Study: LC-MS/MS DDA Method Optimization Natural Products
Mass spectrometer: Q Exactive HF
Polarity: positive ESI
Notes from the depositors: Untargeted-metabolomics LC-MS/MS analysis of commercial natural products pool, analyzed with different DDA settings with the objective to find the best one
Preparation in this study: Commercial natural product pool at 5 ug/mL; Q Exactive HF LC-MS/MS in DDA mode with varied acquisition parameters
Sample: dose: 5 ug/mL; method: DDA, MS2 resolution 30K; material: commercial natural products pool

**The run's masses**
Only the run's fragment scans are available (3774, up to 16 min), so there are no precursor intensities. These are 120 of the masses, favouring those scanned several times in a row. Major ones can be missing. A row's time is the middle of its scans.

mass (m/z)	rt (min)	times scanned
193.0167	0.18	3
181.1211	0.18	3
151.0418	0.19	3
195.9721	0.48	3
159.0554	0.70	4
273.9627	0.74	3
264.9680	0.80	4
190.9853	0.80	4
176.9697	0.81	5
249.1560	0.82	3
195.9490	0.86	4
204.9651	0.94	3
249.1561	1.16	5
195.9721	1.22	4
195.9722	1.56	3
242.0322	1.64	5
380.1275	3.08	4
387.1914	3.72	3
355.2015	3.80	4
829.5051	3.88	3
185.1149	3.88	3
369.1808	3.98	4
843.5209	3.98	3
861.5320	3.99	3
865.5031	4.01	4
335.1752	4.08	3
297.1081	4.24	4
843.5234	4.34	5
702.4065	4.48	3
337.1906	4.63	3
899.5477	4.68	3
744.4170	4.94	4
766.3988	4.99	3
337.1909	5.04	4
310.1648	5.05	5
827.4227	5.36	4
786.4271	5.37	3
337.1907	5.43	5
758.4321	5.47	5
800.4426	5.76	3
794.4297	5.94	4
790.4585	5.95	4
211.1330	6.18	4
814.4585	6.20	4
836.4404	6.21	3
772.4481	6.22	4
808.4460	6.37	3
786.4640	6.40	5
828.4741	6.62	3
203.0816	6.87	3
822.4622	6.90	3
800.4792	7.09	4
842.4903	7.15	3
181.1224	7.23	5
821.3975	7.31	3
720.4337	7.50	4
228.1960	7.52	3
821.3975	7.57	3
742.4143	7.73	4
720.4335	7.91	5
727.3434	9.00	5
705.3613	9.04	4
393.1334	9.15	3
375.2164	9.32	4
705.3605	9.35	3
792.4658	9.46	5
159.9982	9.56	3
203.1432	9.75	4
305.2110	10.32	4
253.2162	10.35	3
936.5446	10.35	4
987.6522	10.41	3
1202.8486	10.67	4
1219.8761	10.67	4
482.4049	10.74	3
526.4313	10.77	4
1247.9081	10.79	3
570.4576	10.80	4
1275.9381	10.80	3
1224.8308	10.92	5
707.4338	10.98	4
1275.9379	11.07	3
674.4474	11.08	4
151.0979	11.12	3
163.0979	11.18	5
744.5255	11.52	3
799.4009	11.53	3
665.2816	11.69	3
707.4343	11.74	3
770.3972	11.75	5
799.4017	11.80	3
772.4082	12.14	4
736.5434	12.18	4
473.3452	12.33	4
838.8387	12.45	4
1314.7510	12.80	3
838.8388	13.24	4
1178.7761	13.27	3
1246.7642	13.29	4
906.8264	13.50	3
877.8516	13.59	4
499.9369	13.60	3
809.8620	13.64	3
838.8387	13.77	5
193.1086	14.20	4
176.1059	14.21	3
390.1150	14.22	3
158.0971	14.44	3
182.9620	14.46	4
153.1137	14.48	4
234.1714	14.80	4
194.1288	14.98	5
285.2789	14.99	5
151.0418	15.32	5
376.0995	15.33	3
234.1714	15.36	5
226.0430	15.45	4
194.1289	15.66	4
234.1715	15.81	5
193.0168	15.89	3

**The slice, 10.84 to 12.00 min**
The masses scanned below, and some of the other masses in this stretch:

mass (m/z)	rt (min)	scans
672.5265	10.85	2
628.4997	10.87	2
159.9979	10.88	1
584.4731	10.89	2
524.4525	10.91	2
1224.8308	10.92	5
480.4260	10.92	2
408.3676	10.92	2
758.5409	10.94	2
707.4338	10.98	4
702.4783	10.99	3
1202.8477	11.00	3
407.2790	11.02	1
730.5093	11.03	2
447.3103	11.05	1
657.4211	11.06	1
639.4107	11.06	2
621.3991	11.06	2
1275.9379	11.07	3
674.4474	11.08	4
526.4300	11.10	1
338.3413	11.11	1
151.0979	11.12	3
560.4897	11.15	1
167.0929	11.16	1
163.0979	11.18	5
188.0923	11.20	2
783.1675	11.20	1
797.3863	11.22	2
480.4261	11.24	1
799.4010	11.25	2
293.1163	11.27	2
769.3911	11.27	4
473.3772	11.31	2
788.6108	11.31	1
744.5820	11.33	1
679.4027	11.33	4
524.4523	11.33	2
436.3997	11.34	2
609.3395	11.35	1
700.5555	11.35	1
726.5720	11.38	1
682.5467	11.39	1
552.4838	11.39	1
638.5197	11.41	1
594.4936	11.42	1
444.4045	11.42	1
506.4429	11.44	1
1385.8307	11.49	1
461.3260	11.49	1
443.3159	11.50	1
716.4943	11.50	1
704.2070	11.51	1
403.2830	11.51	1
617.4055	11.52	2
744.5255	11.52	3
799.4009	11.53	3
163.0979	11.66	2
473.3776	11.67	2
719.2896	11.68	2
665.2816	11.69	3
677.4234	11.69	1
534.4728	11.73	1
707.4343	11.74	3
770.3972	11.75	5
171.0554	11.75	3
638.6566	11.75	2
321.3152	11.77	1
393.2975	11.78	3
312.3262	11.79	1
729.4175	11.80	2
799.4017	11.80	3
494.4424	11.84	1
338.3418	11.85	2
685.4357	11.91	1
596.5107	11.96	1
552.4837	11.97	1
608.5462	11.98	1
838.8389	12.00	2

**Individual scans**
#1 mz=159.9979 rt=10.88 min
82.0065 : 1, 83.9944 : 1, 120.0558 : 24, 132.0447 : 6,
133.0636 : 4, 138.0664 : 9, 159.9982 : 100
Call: No annotation.

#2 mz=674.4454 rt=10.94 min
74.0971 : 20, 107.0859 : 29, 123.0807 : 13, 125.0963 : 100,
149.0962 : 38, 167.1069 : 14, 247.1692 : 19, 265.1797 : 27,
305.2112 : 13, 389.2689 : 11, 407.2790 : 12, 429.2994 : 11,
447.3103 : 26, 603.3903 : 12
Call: Fragment formulas: 265.1797 C16H25O3+, 247.1692 C16H23O2+, 167.1069 C10H15O2+, 149.0962 C10H13O+, 125.0963 C8H13O+, 107.0859 C8H11+. Composition C35H64NO11+; not identified further. Likely class: Fatty Acyls.

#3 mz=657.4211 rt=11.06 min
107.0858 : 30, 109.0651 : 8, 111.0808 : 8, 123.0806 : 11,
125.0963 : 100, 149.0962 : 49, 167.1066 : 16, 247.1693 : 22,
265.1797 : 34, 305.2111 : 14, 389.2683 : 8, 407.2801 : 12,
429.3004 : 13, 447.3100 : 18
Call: Fragment formulas: 447.3100 C27H43O5+, 265.1797 C16H25O3+, 247.1693 C16H23O2+, 149.0962 C10H13O+, 125.0963 C8H13O+, 107.0858 C8H11+. [M+H]+ of C35H60O11; a weak lead is Monensin B, COC(C(C)C(=O)O)C(C)C1OC2(CCC(C)(C3CCC(C)(C4OC(C5OC(O)(CO)C(C)CC5C)CC4C)O3)O2)CC(O)C1C or something close to it. Likely class: Fatty Acyls.
Chance of each structure for C35H60O11 [M+H]+:
- Monensin B, COC(C(C)C(=O)O)C(C)C1OC2(CCC(C)(C3CCC(C)(C4OC(C5OC(O)(CO)C(C)CC5C)CC4C)O3)O2)CC(O)C1C: 0.28
- CCC1(C2OC(C3OC(O)(CO)C(C)CC3C)CC2C)CCC(C2(C)CCC3(CC(O)C(C)C(C(C)C(O)C(C)C(=O)O)O3)O2)O1: 0.03
- other: 0.69

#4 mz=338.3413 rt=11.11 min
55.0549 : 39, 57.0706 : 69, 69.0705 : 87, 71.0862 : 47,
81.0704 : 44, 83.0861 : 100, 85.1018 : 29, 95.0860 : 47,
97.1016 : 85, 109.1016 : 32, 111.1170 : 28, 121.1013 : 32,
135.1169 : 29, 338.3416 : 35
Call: Fragments: 97.1016 C7H13+, 83.0861 C6H11+, 69.0705 C5H9+, 57.0706 C4H9+. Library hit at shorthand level: FA 22:1 amide | C22H43NO | [M+H]+. Class: fatty acid amide.

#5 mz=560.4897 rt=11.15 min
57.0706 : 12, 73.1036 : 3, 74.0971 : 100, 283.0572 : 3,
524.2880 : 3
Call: Tentative formulas, best first: C32H66NO6+, score 0.20. Low-mass fragments fit 74.0971 C4H12N+.

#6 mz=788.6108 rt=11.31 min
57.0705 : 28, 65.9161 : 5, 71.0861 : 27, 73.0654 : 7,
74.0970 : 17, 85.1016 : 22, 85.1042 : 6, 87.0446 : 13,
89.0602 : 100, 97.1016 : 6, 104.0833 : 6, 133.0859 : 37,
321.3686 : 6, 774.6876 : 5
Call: Fragment formulas: 133.0859 C6H13O3+, 89.0602 C4H9O2+. Likely formula C40H82O13 ([M+NH4]+, ion C40H86NO13+). Likely class: Organooxygen compounds.
Chance of each structure for C40H82O13 [M+NH4]+:
- CCCCCCCCCCCCCCCCOCCOCCOCCOCCOCCOCCOCCOCCOCCOCCOCCOCCO: 0.48
- CCCCCCCCCCCCC(CC)COCCOCCOCCOCCOCCOCCOCCOCCOCCOCCOCCOCCO: 0.03
- other: 0.49

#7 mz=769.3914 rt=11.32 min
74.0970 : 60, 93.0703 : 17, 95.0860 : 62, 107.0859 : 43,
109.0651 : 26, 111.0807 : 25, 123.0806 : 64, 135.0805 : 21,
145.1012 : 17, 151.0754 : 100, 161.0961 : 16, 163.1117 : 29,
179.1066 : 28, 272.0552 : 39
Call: Fragment formulas: 151.0754 C9H11O2+, 123.0806 C8H11O+, 95.0860 C7H11+, 74.0970 C4H12N+. Likely formula C41H56N2O12 ([M+H]+, ion C41H57N2O12+).
Chance of each structure for C41H56N2O12 [M+H]+:
- CCN(CC)C(=O)COc1cc2c(O)c3c(O)c(C)c4c(c13)C(=O)C(C)(OC=CC(OC)C(C)C(O)C(C)C(O)C(C)C(O)C(C)C=CC=C(C)C(=O)N2)O4: 0.29
- CCCNCc1c2c(O)c3c(O)c(C)c4c(c3c1O)C(=O)C(C)(OC=CC(OC)C(C)C(OC(C)=O)C(C)C(O)C(C)C(O)C(C)C=CC=C(C)C(=O)N2)O4: 0.07
- other: 0.64

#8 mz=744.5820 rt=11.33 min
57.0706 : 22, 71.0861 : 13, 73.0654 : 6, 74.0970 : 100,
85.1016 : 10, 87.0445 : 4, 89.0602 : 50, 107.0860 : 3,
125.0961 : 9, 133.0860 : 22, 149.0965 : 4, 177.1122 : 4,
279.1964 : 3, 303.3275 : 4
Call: Fragment formulas: 133.0860 C6H13O3+, 125.0961 C8H13O+, 89.0602 C4H9O2+, 85.1016 C6H13+, 71.0861 C5H11+, 57.0706 C4H9+. Composition C38H82NO12+; not identified further. Likely class: Organooxygen compounds.

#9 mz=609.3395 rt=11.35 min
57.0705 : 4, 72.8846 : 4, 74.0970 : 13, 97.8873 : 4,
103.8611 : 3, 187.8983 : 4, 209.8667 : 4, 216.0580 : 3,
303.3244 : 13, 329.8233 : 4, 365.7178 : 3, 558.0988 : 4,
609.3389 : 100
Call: Low-mass fragments fit 74.0970 C4H12N+, 57.0705 C4H9+.

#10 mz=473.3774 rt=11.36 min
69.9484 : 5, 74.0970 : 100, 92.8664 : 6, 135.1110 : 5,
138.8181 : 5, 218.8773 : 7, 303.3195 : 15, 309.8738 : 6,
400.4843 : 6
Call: Tentative formulas, best first: C26H53N2O3S+, score 0.10. Low-mass fragments fit 74.0970 C4H12N+.

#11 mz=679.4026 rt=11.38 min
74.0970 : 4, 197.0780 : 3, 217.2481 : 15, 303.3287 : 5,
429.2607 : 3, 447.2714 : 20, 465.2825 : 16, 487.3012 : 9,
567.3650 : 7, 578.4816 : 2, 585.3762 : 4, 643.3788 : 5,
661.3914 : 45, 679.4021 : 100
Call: Assigned product ions: 661.3914 C35H58NaO10+, 447.2714 C24H40NaO6+. [M+Na]+ of C35H60O11; a weak lead is Monensin B, COC(C(C)C(=O)O)C(C)C1OC2(CCC(C)(C3CCC(C)(C4OC(C5OC(O)(CO)C(C)CC5C)CC4C)O3)O2)CC(O)C1C or something close to it. Likely class: Fatty Acyls.
Chance of each structure for C35H60O11 [M+Na]+:
- Monensin B, COC(C(C)C(=O)O)C(C)C1OC2(CCC(C)(C3CCC(C)(C4OC(C5OC(O)(CO)C(C)CC5C)CC4C)O3)O2)CC(O)C1C: 0.43
- other: 0.57

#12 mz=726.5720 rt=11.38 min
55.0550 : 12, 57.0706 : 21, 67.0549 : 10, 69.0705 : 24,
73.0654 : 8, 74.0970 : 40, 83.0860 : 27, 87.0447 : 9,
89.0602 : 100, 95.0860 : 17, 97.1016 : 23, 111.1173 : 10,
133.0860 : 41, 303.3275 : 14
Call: Fragment formulas: 83.0860 C6H11+, 69.0705 C5H9+. Composition C38H80NO11+; not identified further. Likely class: Organooxygen compounds.

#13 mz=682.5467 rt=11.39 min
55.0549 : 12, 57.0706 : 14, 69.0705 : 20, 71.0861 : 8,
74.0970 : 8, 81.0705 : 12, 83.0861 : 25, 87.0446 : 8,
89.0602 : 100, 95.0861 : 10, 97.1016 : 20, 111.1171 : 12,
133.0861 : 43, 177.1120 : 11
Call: Peaks explained: 97.1016 C7H13+, 83.0861 C6H11+, 69.0705 C5H9+. Likely formula C36H72O10 ([M+NH4]+, ion C36H76NO10+). Likely class: Organooxygen compounds.
Chance of each structure for C36H72O10 [M+NH4]+:
- CCCCCCCCC=CCCCCCCCCOCCOCCOCCOCCOCCOCCOCCOCCOCCO: 0.49
- other: 0.51

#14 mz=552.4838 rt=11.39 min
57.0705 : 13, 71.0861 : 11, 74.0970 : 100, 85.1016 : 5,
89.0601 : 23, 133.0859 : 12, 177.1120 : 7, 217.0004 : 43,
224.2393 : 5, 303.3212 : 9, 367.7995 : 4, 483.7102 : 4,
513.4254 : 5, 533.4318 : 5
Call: Composition C30H66NO7+; not identified further. Likely class: Organooxygen compounds. A better scan would help confirm this.

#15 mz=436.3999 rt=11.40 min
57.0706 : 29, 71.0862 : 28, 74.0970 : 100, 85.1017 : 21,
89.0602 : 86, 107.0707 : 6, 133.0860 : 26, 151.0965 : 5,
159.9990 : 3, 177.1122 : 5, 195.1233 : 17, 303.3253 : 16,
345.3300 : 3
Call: Fragment formulas: 195.1233 C8H19O5+, 151.0965 C6H15O4+, 107.0707 C4H11O3+, 85.1017 C6H13+, 71.0862 C5H11+, 57.0706 C4H9+. Composition C24H54NO5+; not identified further. Likely class: Organooxygen compounds.

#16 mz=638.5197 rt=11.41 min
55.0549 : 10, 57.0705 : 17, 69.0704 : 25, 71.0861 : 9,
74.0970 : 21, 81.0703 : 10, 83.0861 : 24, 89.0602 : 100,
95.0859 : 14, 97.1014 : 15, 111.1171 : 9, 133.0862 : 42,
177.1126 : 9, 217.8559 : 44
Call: Assigned ions: 83.0861 C6H11+, 69.0704 C5H9+, 57.0705 C4H9+. Composition C34H72NO9+; not identified further.

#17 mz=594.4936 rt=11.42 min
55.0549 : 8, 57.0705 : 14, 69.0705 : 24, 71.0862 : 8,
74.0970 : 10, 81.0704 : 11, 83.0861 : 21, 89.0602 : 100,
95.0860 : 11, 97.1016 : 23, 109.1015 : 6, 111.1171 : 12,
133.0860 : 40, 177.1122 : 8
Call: Assigned product ions: 97.1016 C7H13+, 69.0705 C5H9+. [M+NH4]+ of C32H64O8; a weak lead is CCCCCCCCC=CCCCCCCCCOCCOCCOCCOCCOCCOCCOCCO or something close to it. Likely class: Organooxygen compounds.

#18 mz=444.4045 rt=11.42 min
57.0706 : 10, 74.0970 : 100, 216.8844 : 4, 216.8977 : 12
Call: Composition C26H54NO4+; not identified further. This ion alone may not settle the call.

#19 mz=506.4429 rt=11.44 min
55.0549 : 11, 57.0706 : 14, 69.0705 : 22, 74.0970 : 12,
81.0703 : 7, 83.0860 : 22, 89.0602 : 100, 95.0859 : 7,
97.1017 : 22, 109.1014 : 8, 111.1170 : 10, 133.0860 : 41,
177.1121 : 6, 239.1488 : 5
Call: Assigned product ions: 97.1017 C7H13+, 83.0860 C6H11+, 69.0705 C5H9+, 57.0706 C4H9+. [M+NH4]+ of C28H56O6; a weak lead is CCCCCCCCC=CCCCCCCCCOCCOCCOCCOCCOCCO or something close to it. Likely class: Organooxygen compounds.

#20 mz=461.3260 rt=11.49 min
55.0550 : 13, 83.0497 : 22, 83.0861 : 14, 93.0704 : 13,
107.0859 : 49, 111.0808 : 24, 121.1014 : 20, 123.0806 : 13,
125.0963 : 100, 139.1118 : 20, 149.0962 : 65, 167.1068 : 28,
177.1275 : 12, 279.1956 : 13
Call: Tentative composition C28H45O5+.

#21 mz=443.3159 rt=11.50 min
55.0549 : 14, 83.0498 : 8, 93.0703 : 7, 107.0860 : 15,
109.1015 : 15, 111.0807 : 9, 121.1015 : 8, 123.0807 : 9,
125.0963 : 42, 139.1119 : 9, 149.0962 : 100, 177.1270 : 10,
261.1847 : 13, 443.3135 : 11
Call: Assigned product ions: 261.1847 C17H25O2+, 149.0962 C10H13O+, 125.0963 C8H13O+, 109.1015 C8H13+, 107.0860 C8H11+, 55.0549 C4H7+. Composition C28H43O4+; not identified further.

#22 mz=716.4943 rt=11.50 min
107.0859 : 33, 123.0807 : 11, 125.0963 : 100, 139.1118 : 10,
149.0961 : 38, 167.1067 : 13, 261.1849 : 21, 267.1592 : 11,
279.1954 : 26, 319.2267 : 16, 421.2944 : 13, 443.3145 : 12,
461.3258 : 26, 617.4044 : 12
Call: Assigned ions: 279.1954 C17H27O3+, 149.0961 C10H13O+, 125.0963 C8H13O+, 107.0859 C8H11+. [M+NH4]+ of C38H66O11; a weak lead is CCC1(C2OC(C3OC(CO)(OC)C(C)CC3C)CC2C)CCC(C2(C)CCC3(CC(O)C(C)C(C(C)C(OC)C(C)C(=O)OC)O3)O2)O1 or something close to it. Likely class: Fatty Acyls.
Chance of each structure for C38H66O11 [M+NH4]+:
- CCC1(C2OC(C3OC(CO)(OC)C(C)CC3C)CC2C)CCC(C2(C)CCC3(CC(O)C(C)C(C(C)C(OC)C(C)C(=O)OC)O3)O2)O1: 0.11
- CCOC1(CO)OC(C2CC(C)C(C3(CC)CCC(C4(C)CCC5(CC(O)C(C)C(C(C)C(OC)C(C)C(=O)O)O5)O4)O3)O2)C(C)CC1C: 0.04
- other: 0.85

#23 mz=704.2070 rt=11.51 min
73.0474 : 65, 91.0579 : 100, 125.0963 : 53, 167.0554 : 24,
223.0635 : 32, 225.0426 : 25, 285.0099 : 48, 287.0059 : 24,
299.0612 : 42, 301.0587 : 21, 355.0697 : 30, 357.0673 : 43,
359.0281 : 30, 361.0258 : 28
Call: Reads as siloxane background ion.

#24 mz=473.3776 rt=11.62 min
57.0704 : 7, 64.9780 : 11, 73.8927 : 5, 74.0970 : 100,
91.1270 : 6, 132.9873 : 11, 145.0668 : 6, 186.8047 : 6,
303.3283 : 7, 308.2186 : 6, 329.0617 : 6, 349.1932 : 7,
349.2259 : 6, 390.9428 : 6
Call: Low-mass fragments fit 74.0970 C4H12N+, 57.0704 C4H9+.

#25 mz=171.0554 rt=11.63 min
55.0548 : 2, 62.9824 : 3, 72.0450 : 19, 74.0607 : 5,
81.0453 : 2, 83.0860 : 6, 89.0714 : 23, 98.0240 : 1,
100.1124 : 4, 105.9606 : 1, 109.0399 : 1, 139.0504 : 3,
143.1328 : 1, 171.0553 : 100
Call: Low-mass fragments fit 89.0714 C3H9N2O+, 81.0453 C4H5N2+, 74.0607 C3H8NO+, 55.0548 C4H7+.

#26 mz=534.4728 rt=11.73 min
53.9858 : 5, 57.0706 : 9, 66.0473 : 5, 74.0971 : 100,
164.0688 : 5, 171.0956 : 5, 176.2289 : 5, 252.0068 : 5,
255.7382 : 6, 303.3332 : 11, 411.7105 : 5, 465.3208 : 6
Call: Tentative formulas, best first: C30H64NO6+, score 0.14. Low-mass fragments fit 74.0971 C4H12N+.

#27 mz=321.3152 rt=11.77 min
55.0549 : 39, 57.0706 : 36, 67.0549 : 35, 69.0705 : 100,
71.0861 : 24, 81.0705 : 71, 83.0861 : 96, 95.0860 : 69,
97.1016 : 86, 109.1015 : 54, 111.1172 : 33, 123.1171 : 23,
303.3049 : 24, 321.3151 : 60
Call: Fragment formulas: 83.0861 C6H11+, 69.0705 C5H9+. Composition C22H41O+; not identified further. Likely class: Fatty Acyls.

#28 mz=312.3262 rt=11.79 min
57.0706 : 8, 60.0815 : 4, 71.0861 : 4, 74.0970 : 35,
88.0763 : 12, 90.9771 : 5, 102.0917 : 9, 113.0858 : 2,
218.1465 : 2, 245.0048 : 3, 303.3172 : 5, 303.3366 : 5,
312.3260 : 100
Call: Fragment formulas: 102.0917 C5H12NO+, 88.0763 C4H10NO+, 74.0970 C4H12N+. Likely formula C20H41NO ([M+H]+, ion C20H42NO+). Likely class: Fatty Acyls.

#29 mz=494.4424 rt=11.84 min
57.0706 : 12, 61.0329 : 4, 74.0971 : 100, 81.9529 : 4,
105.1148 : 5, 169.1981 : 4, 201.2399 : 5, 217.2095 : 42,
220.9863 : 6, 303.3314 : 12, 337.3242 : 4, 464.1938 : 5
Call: Tentative composition C27H60NO6+. A better scan would help confirm this.

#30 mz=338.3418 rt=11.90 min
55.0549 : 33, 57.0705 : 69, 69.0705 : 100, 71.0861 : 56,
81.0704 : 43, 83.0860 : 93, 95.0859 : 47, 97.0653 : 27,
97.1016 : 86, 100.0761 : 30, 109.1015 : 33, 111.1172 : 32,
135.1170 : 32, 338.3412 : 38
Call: Assigned product ions: 97.1016 C7H13+, 95.0859 C7H11+, 83.0860 C6H11+, 71.0861 C5H11+, 69.0705 C5H9+, 57.0705 C4H9+. [M+H]+ of FA 22:1 amide, C22H43NO; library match, given at the level the spectrum supports. Belongs to fatty acid amide.

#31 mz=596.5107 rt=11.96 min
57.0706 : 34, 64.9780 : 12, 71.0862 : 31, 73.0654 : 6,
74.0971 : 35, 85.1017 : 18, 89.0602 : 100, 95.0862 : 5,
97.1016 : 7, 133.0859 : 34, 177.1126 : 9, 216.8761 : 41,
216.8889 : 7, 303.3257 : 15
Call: Fragment formulas: 97.1016 C7H13+, 85.1017 C6H13+, 71.0862 C5H11+, 57.0706 C4H9+. Composition C32H70NO8+; not identified further.

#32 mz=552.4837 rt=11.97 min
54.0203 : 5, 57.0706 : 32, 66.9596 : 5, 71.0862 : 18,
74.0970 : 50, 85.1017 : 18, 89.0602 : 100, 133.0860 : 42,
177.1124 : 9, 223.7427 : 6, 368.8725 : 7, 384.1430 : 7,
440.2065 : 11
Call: Assigned ions: 85.1017 C6H13+, 71.0862 C5H11+, 57.0706 C4H9+. Composition C30H66NO7+; not identified further. Likely class: Organooxygen compounds.

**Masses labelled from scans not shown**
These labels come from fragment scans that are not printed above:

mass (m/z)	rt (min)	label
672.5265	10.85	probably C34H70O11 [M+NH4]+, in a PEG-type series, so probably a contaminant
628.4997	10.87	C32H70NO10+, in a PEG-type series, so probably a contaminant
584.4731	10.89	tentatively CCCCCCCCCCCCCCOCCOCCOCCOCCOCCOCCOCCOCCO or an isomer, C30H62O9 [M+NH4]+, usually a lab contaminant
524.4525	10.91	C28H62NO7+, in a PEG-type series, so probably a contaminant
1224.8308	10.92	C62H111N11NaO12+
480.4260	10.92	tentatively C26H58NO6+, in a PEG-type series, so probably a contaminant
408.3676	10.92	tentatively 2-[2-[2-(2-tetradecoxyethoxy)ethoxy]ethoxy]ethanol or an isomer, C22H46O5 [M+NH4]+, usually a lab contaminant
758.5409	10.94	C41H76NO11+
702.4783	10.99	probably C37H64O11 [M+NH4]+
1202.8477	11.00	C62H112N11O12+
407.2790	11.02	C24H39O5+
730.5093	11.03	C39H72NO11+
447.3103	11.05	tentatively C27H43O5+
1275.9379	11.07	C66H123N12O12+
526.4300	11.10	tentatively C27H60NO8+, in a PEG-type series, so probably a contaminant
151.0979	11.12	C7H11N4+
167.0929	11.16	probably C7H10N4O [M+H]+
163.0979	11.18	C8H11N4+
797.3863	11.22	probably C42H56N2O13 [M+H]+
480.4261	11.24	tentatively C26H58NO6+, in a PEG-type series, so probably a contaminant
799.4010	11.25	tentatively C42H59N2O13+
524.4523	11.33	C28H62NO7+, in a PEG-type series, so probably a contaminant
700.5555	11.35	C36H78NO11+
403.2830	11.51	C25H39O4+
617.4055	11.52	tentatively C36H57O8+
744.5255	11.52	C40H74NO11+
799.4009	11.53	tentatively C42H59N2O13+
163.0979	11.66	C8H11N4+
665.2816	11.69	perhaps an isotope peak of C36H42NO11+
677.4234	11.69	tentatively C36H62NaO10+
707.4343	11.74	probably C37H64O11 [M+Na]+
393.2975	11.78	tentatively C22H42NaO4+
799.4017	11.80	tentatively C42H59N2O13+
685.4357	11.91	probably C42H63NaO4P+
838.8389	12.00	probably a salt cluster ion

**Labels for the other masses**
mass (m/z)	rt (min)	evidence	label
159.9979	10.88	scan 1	no label
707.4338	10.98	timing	probably [M+Na]+ of the molecule that gives 702.4783 (C37H64O11)
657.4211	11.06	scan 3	tentatively Monensin B or an isomer, C35H60O11 [M+H]+
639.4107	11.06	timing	probably [M+H-H2O]+ of the molecule that gives 657.4211 (tentatively Monensin B or an isomer)
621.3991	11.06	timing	probably [M+H-2H2O]+ of the molecule that gives 657.4211 (tentatively Monensin B or an isomer)
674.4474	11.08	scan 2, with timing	probably [M+NH4]+ of the molecule that gives 657.4211 (tentatively Monensin B or an isomer)
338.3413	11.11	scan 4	putatively FA 22:1 amide, C22H43NO [M+H]+, usually a lab contaminant
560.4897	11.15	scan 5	no label
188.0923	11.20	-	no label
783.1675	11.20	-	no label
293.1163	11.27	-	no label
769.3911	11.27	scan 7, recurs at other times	probably C41H56N2O12 [M+H]+ (perhaps background, or a peak's tail)
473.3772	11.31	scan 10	no label
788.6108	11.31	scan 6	probably C40H82O13 [M+NH4]+
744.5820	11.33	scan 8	C38H82NO12+
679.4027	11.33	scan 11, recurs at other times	tentatively Monensin B or an isomer, C35H60O11 [M+Na]+ (perhaps background, or a peak's tail)
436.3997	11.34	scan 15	C24H54NO5+, in a PEG-type series, so probably a contaminant
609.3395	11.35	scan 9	no label
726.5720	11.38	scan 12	C38H80NO11+, in a PEG-type series, so probably a contaminant
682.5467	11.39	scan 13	probably C36H72O10 [M+NH4]+, in a PEG-type series, so probably a contaminant
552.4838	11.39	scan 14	probably C30H66NO7+
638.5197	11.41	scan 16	C34H72NO9+, in a PEG-type series, so probably a contaminant
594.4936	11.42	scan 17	tentatively CCCCCCCCC=CCCCCCCCCOCCOCCOCCOCCOCCOCCOCCO or an isomer, C32H64O8 [M+NH4]+, usually a lab contaminant
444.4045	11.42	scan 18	probably C26H54NO4+
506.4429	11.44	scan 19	tentatively CCCCCCCCC=CCCCCCCCCOCCOCCOCCOCCOCCO or an isomer, C28H56O6 [M+NH4]+, usually a lab contaminant
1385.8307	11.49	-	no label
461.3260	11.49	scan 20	tentatively C28H45O5+
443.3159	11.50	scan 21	C28H43O4+
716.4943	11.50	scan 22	tentatively CCC1(C2OC(C3OC(CO)(OC)C(C)CC3C)CC2C)CCC(C2(C)CCC3(CC(O)C(C)C(C(C)C(OC)C(C)C(=O)OC)O3)O2)O1 or an isomer, C38H66O11 [M+NH4]+
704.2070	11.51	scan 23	probably a siloxane background ion
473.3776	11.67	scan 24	no label
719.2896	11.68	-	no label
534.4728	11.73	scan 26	no label
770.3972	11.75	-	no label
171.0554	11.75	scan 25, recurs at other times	no label (perhaps background, or a peak's tail)
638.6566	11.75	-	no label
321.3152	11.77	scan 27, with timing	probably [M+H-NH3]+ of the molecule that gives 338.3418 (putatively FA 22:1 amide), usually a lab contaminant
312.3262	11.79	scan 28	probably C20H41NO [M+H]+
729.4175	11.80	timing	probably [M+2Na-H]+ of the molecule that gives 707.4343 (C37H64O11)
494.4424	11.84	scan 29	tentatively C27H60NO6+
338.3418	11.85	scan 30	putatively FA 22:1 amide, C22H43NO [M+H]+, usually a lab contaminant
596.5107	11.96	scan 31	C32H70NO8+
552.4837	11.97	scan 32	C30H66NO7+
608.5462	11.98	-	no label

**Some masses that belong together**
- At 10.99 min, 2 masses probably come from one molecule, C37H64O11: 702.4783 [M+NH4]+ and 707.4338 [M+Na]+.
- At 11.06 min, 4 masses probably come from one molecule, tentatively Monensin B or an isomer (C35H60O11): 657.4211 [M+H]+, 674.4474 [M+NH4]+, 639.4107 [M+H-H2O]+ and 621.3991 [M+H-2H2O]+.
- At 11.74 min, 2 masses probably come from one molecule, C37H64O11: 707.4343 [M+Na]+ and 729.4175 [M+2Na-H]+.
- At 11.85 min, 2 masses probably come from one molecule, putatively FA 22:1 amide (C22H43NO), usually a lab contaminant: 338.3418 [M+H]+ and 321.3152 [M+H-NH3]+.